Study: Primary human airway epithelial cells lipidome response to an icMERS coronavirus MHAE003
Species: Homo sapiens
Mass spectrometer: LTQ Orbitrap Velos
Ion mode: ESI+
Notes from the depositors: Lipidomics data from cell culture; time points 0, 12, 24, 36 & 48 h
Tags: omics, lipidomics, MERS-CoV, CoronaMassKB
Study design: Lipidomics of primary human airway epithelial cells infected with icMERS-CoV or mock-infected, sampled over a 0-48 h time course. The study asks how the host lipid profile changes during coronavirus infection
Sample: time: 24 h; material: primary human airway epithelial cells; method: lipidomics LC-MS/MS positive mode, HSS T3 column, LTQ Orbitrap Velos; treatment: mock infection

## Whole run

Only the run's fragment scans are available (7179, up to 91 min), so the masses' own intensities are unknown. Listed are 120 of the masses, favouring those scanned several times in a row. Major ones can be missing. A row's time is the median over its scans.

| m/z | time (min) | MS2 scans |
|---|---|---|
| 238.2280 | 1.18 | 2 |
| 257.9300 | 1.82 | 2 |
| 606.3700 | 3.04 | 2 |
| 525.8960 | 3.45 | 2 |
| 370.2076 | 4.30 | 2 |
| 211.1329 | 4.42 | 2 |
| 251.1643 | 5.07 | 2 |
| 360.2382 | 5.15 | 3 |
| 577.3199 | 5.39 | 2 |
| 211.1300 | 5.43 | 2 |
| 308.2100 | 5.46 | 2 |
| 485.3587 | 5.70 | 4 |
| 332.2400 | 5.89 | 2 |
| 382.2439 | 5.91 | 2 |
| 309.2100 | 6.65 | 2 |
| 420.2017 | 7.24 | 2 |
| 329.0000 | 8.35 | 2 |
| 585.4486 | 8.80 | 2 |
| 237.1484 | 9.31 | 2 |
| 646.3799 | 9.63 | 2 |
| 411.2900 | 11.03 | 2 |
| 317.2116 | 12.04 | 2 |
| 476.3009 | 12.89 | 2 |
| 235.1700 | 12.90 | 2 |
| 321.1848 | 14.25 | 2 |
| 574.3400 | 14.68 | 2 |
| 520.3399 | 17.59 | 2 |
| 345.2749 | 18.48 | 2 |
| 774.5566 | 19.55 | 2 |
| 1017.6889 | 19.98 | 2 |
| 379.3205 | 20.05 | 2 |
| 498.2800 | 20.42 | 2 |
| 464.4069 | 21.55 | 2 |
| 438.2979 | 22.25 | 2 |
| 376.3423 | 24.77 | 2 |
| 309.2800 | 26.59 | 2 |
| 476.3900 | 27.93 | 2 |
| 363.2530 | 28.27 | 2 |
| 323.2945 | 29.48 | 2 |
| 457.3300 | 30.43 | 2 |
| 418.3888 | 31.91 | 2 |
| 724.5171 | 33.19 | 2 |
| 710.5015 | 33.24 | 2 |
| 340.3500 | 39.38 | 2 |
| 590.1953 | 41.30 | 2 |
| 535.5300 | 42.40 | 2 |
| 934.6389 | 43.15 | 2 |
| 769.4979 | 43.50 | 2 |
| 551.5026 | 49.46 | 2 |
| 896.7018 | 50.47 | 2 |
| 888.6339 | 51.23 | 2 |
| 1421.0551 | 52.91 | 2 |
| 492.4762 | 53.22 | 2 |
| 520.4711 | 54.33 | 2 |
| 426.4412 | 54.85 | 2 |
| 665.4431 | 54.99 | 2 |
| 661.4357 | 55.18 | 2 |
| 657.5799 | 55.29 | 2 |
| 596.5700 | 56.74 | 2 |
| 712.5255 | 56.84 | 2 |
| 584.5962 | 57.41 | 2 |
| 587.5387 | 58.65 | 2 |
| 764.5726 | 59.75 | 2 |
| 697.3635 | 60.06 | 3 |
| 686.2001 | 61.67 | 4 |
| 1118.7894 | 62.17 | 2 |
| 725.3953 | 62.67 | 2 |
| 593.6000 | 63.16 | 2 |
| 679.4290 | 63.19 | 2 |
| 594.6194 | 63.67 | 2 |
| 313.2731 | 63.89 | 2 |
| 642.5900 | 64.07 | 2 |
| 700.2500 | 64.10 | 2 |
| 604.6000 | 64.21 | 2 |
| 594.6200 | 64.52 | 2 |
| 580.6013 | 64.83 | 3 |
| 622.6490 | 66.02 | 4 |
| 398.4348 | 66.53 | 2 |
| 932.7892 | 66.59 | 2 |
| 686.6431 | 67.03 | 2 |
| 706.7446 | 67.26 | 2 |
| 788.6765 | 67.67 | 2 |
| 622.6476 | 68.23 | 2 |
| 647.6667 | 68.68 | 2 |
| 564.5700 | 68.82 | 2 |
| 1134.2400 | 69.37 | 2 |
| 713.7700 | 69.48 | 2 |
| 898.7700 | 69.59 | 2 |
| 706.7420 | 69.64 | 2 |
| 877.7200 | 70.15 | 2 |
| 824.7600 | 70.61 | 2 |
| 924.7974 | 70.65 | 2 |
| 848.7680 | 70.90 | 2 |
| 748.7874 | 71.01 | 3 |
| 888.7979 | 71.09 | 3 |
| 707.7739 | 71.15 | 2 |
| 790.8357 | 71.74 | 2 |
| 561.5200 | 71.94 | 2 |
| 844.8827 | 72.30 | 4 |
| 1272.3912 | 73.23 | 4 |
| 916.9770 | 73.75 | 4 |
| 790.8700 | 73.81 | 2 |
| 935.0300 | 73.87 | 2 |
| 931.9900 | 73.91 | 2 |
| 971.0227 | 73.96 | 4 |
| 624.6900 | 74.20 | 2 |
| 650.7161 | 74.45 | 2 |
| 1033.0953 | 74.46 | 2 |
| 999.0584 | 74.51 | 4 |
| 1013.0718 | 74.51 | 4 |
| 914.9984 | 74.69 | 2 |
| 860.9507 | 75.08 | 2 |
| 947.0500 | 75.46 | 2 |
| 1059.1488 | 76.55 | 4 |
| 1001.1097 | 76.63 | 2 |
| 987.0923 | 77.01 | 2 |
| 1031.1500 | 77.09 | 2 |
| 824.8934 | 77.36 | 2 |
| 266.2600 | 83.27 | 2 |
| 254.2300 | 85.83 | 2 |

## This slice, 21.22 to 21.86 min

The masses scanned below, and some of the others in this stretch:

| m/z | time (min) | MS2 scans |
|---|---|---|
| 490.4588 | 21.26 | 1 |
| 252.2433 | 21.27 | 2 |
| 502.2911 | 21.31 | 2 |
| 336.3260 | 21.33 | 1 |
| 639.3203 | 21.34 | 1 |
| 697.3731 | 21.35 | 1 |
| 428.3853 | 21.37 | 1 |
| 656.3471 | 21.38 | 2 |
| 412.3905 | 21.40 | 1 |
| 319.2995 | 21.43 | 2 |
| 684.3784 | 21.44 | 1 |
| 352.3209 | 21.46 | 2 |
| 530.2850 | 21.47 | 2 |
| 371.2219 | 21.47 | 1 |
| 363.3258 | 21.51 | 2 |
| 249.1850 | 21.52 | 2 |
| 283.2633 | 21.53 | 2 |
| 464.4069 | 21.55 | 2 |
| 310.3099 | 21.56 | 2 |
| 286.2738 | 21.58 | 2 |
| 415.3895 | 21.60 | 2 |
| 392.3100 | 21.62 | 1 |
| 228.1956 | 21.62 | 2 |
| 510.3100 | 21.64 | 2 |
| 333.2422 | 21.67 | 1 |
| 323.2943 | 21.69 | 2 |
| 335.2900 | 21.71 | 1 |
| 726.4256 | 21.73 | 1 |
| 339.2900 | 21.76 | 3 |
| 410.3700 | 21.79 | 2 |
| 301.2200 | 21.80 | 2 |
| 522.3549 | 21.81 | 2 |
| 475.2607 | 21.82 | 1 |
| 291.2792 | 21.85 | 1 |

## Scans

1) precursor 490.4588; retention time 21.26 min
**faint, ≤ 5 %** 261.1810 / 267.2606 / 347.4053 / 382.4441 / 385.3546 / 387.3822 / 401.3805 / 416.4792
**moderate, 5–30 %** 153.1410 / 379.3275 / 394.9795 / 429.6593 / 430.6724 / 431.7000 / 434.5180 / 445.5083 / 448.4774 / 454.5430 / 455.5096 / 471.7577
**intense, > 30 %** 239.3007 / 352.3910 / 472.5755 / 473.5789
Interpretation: Ion formula probably C28H56N7+. A better scan would help confirm this. Some main peaks are unassigned, so the spectrum may be mixed.

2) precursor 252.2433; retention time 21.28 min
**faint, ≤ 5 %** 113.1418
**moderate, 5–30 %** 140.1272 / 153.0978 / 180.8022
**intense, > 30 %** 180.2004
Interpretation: Composition C15H30N3+; not identified further. A better scan would help confirm this. Some main peaks are unassigned, so the spectrum may be mixed.

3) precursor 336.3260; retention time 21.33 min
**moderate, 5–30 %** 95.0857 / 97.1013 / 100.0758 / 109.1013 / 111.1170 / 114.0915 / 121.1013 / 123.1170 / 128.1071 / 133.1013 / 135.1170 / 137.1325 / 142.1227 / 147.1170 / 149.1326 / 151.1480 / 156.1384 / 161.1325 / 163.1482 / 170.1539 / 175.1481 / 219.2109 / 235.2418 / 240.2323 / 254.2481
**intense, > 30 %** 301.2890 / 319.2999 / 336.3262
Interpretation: Tentatively the lipid FA 22:2 amide (C22H41NO, [M+H]+). Confidence 0.81.
Peak formulas, by exact mass: 336.3262 = C22H42NO+ precursor | 319.2999 = C22H39O+ | 301.2890 = C22H37+ | 254.2481 = C16H32NO+ | 240.2323 = C15H30NO+ | 235.2418 = C17H31+ | 219.2109 = C16H27+ | 175.1481 = C13H19+ | 170.1539 = C10H20NO+ | 163.1482 = C12H19+ | 161.1325 = C12H17+ | 156.1384 = C9H18NO+ | 151.1480 = C11H19+ | 149.1326 = C11H17+ | 147.1170 = C11H15+ | 142.1227 = C8H16NO+ | 137.1325 = C10H17+ | 135.1170 = C10H15+ | 133.1013 = C10H13+ | 128.1071 = C7H14NO+ | 123.1170 = C9H15+ | 121.1013 = C9H13+ | 114.0915 = C6H12NO+ | 111.1170 = C8H15+ | 109.1013 = C8H13+ | 100.0758 = C5H10NO+ | 97.1013 = C7H13+ | 95.0857 = C7H11+

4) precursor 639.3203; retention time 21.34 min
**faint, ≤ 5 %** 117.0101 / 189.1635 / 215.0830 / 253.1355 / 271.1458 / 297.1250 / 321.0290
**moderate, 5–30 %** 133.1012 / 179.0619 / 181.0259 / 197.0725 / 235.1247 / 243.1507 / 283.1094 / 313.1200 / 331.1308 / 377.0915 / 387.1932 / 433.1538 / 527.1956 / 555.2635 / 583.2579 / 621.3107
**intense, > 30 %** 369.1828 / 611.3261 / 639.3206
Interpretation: Precursor loses CO to 611.3261, C4H8 to 583.2579. Fragments with one fitting formula: 133.1012 C10H13+.

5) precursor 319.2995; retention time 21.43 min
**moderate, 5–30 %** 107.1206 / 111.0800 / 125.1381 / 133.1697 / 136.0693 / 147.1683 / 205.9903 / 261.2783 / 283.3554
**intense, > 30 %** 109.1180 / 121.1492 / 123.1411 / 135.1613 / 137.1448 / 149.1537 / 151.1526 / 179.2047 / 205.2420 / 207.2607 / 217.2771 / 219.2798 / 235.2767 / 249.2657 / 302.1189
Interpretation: Composition C22H39O+; not identified further. A better scan would help confirm this. Some main peaks are unassigned, so the spectrum may be mixed.

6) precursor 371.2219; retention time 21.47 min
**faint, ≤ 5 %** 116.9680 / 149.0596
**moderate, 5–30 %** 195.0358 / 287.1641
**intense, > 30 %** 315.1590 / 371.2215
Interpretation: Ion formula probably C23H31O4+. Confidence 0.57.
Peak formulas, by exact mass: 371.2215 = C23H31O4+ precursor | 315.1590 = C19H23O4+ | 287.1641 = C18H23O3+

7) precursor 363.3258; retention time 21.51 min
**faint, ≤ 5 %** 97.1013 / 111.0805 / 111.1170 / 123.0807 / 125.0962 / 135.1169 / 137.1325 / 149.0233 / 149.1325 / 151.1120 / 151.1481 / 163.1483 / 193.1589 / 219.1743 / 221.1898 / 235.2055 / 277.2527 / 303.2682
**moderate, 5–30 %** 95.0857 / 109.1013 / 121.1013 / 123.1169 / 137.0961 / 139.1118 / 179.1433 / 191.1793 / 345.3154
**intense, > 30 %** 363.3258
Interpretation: Ion formula probably C24H43O2+. Confidence 0.81.
Peak formulas, by exact mass: 363.3258 = C24H43O2+ precursor | 345.3154 = C24H41O+ | 303.2682 = C21H35O+ | 277.2527 = C19H33O+ | 235.2055 = C16H27O+ | 221.1898 = C15H25O+ | 219.1743 = C15H23O+ | 193.1589 = C13H21O+ | 191.1793 = C14H23+ | 179.1433 = C12H19O+ | 163.1483 = C12H19+ | 151.1481 = C11H19+ | 151.1120 = C10H15O+ | 149.1325 = C11H17+ | 139.1118 = C9H15O+ | 137.1325 = C10H17+ | 137.0961 = C9H13O+ | 135.1169 = C10H15+ | 125.0962 = C8H13O+ | 123.1169 = C9H15+ | 123.0807 = C8H11O+ | 121.1013 = C9H13+ | 111.1170 = C8H15+ | 111.0805 = C7H11O+ | 109.1013 = C8H13+ | 97.1013 = C7H13+ | 95.0857 = C7H11+

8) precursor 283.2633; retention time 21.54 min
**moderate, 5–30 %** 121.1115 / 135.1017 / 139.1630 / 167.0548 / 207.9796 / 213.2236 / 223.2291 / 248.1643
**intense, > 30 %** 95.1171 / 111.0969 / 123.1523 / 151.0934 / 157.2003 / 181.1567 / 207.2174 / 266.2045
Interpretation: Composition C18H35O2+; not identified further. A better scan would help confirm this. Some main peaks are unassigned, so the spectrum may be mixed.

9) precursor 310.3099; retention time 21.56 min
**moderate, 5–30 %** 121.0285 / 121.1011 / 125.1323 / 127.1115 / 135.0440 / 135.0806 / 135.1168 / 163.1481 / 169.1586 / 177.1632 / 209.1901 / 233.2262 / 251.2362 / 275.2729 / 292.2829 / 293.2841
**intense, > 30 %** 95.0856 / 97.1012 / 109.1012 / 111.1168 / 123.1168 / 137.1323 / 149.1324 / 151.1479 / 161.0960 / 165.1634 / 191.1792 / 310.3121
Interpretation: Ion formula probably C20H40NO+. Confidence 0.55.
Peak formulas, by exact mass: 310.3121 = C20H40NO+ precursor | 293.2841 = C20H37O+ | 275.2729 = C20H35+ | 251.2362 = C17H31O+ | 233.2262 = C17H29+ | 209.1901 = C14H25O+ | 169.1586 = C11H21O+ | 165.1634 = C12H21+ | 163.1481 = C12H19+ | 151.1479 = C11H19+ | 149.1324 = C11H17+ | 137.1323 = C10H17+ | 135.1168 = C10H15+ | 127.1115 = C8H15O+ | 125.1323 = C9H17+ | 123.1168 = C9H15+ | 121.1011 = C9H13+ | 111.1168 = C8H15+ | 109.1012 = C8H13+ | 97.1012 = C7H13+ | 95.0856 = C7H11+

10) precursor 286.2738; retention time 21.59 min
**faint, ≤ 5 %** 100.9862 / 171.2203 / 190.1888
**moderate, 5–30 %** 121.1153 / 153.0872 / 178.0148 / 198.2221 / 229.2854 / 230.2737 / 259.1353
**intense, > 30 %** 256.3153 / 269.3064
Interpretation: Ion formula probably C17H36NO2+. Some main peaks are unassigned, so the spectrum may be mixed.

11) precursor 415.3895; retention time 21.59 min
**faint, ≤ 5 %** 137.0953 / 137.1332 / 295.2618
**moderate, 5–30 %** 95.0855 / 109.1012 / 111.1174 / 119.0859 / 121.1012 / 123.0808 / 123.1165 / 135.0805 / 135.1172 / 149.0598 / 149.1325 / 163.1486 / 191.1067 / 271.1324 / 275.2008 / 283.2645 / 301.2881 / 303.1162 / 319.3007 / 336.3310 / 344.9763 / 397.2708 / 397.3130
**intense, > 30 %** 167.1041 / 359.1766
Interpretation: Fragments with one fitting formula: 163.1486 C12H19+, 149.1325 C11H17+, 135.1172 C10H15+, 123.1165 C9H15+, 121.1012 C9H13+, 119.0859 C9H11+, 111.1174 C8H15+, 109.1012 C8H13+, 95.0855 C7H11+.

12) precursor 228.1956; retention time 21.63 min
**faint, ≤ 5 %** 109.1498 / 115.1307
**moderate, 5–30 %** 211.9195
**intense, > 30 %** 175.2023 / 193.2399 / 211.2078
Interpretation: Composition C13H26NO2+; not identified further. Some main peaks are unassigned, so the spectrum may be mixed.

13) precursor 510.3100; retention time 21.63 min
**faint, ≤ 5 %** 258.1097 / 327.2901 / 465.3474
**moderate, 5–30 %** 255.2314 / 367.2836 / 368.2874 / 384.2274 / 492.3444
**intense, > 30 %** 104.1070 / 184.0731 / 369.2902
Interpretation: Precursor loses C2H8NO4P to 369.2902. Fragments with one fitting formula: 104.1070 C5H14NO+.

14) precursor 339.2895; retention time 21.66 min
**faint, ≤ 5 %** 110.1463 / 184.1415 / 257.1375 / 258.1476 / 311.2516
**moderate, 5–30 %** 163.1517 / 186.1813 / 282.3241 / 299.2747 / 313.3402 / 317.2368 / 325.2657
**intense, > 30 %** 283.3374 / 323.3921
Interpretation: Ion formula probably C21H39O3+. A better scan would help confirm this. Some main peaks are unassigned, so the spectrum may be mixed.

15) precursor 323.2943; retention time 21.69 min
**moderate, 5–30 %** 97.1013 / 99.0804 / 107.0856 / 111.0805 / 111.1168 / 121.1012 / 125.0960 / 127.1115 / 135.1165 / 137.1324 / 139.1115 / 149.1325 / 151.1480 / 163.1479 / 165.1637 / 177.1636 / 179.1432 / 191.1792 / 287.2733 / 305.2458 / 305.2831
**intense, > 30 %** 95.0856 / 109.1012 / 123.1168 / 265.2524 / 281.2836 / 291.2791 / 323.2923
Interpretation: Ion formula probably C21H39O2+. A better scan would help confirm this. Confidence 0.55.
Peak formulas, by exact mass: 323.2923 = C21H39O2+ precursor | 305.2831 = C21H37O+ | 287.2733 = C21H35+ | 281.2836 = C19H37O+ | 265.2524 = C18H33O+ | 191.1792 = C14H23+ | 179.1432 = C12H19O+ | 177.1636 = C13H21+ | 165.1637 = C12H21+ | 163.1479 = C12H19+ | 151.1480 = C11H19+ | 149.1325 = C11H17+ | 139.1115 = C9H15O+ | 137.1324 = C10H17+ | 135.1165 = C10H15+ | 127.1115 = C8H15O+ | 125.0960 = C8H13O+ | 123.1168 = C9H15+ | 121.1012 = C9H13+ | 111.1168 = C8H15+ | 111.0805 = C7H11O+ | 109.1012 = C8H13+ | 107.0856 = C8H11+ | 99.0804 = C6H11O+ | 97.1013 = C7H13+ | 95.0856 = C7H11+

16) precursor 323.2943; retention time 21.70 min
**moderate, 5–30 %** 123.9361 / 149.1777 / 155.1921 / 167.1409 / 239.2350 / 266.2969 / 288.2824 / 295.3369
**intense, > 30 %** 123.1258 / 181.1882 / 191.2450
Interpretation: Ion formula probably C21H39O2+. A better scan would help confirm this. Some main peaks are unassigned, so the spectrum may be mixed.

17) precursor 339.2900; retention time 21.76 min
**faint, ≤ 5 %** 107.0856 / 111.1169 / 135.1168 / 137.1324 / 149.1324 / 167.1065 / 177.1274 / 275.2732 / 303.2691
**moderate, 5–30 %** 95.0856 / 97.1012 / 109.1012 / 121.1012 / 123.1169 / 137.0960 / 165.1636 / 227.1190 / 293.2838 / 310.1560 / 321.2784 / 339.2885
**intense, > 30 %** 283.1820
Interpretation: C21H39O3+; most likely C21H38O3 as [M+H]+. No structure assigned.

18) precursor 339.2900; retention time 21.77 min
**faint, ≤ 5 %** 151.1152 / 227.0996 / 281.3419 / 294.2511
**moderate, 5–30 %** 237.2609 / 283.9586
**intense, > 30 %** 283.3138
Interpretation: Composition C21H39O3+; not identified further. A better scan would help confirm this. Some main peaks are unassigned, so the spectrum may be mixed.

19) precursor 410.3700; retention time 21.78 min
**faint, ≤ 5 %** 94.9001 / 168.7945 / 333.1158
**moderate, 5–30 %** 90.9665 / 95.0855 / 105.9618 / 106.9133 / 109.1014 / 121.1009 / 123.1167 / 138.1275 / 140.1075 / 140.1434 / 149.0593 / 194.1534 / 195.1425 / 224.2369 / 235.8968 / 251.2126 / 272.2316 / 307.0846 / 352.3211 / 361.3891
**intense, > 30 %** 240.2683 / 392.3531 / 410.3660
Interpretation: Fragments with one fitting formula: 140.1434 C9H18N+, 140.1075 C8H14NO+, 138.1275 C9H16N+, 123.1167 C9H15+, 121.1009 C9H13+, 109.1014 C8H13+, 95.0855 C7H11+.

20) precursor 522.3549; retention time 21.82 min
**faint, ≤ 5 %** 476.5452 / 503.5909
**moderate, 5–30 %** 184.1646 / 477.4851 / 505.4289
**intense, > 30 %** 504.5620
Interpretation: Ion formula probably C26H53NO7P+. Some main peaks are unassigned, so the spectrum may be mixed.

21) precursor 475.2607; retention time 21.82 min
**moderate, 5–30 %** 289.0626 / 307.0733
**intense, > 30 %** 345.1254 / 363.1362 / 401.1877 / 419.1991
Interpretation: Precursor loses C4H8 to 419.1991. Candidate ion formulas, none certain: C27H40O5P+ 0.36; C26H39N2O4S+ 0.23.

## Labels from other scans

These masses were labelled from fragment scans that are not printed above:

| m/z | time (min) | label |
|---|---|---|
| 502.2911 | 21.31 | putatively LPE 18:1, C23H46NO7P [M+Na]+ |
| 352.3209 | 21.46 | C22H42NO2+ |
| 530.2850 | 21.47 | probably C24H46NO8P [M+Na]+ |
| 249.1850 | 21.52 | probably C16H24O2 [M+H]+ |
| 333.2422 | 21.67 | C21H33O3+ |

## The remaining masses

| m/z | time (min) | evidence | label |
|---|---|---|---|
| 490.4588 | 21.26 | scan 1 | tentatively C28H56N7+ (the spectrum may be mixed) |
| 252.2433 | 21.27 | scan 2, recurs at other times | probably C15H30N3+ (the spectrum may be mixed) (perhaps background, or a peak's tail) |
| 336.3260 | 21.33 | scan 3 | tentatively FA 22:2 amide, C22H41NO [M+H]+, usually a lab contaminant |
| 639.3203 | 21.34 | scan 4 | unknown |
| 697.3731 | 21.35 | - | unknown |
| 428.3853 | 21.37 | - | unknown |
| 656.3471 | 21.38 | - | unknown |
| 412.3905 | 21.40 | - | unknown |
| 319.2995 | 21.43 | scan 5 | probably C22H39O+ (the spectrum may be mixed) |
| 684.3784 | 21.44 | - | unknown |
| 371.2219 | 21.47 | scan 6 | tentatively C23H31O4+ |
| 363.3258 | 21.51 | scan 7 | tentatively C24H43O2+ |
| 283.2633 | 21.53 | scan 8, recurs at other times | probably C18H35O2+ (the spectrum may be mixed) (perhaps background, or a peak's tail) |
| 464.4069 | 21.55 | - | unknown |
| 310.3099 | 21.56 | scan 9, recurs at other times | tentatively C20H40NO+ (perhaps background, or a peak's tail) |
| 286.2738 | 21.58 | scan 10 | tentatively C17H36NO2+ (the spectrum may be mixed) |
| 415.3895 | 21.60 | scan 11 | unknown |
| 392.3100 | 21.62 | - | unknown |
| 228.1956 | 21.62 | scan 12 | probably C13H26NO2+ (the spectrum may be mixed) |
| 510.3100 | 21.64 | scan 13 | unknown |
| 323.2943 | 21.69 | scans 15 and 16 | tentatively C21H39O2+ |
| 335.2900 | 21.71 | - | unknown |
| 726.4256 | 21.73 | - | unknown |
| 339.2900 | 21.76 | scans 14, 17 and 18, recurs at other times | probably C21H38O3 [M+H]+ (perhaps background, or a peak's tail) |
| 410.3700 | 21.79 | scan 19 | unknown |
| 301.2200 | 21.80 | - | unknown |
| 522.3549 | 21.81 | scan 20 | tentatively C26H53NO7P+ (the spectrum may be mixed) |
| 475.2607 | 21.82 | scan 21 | unknown |
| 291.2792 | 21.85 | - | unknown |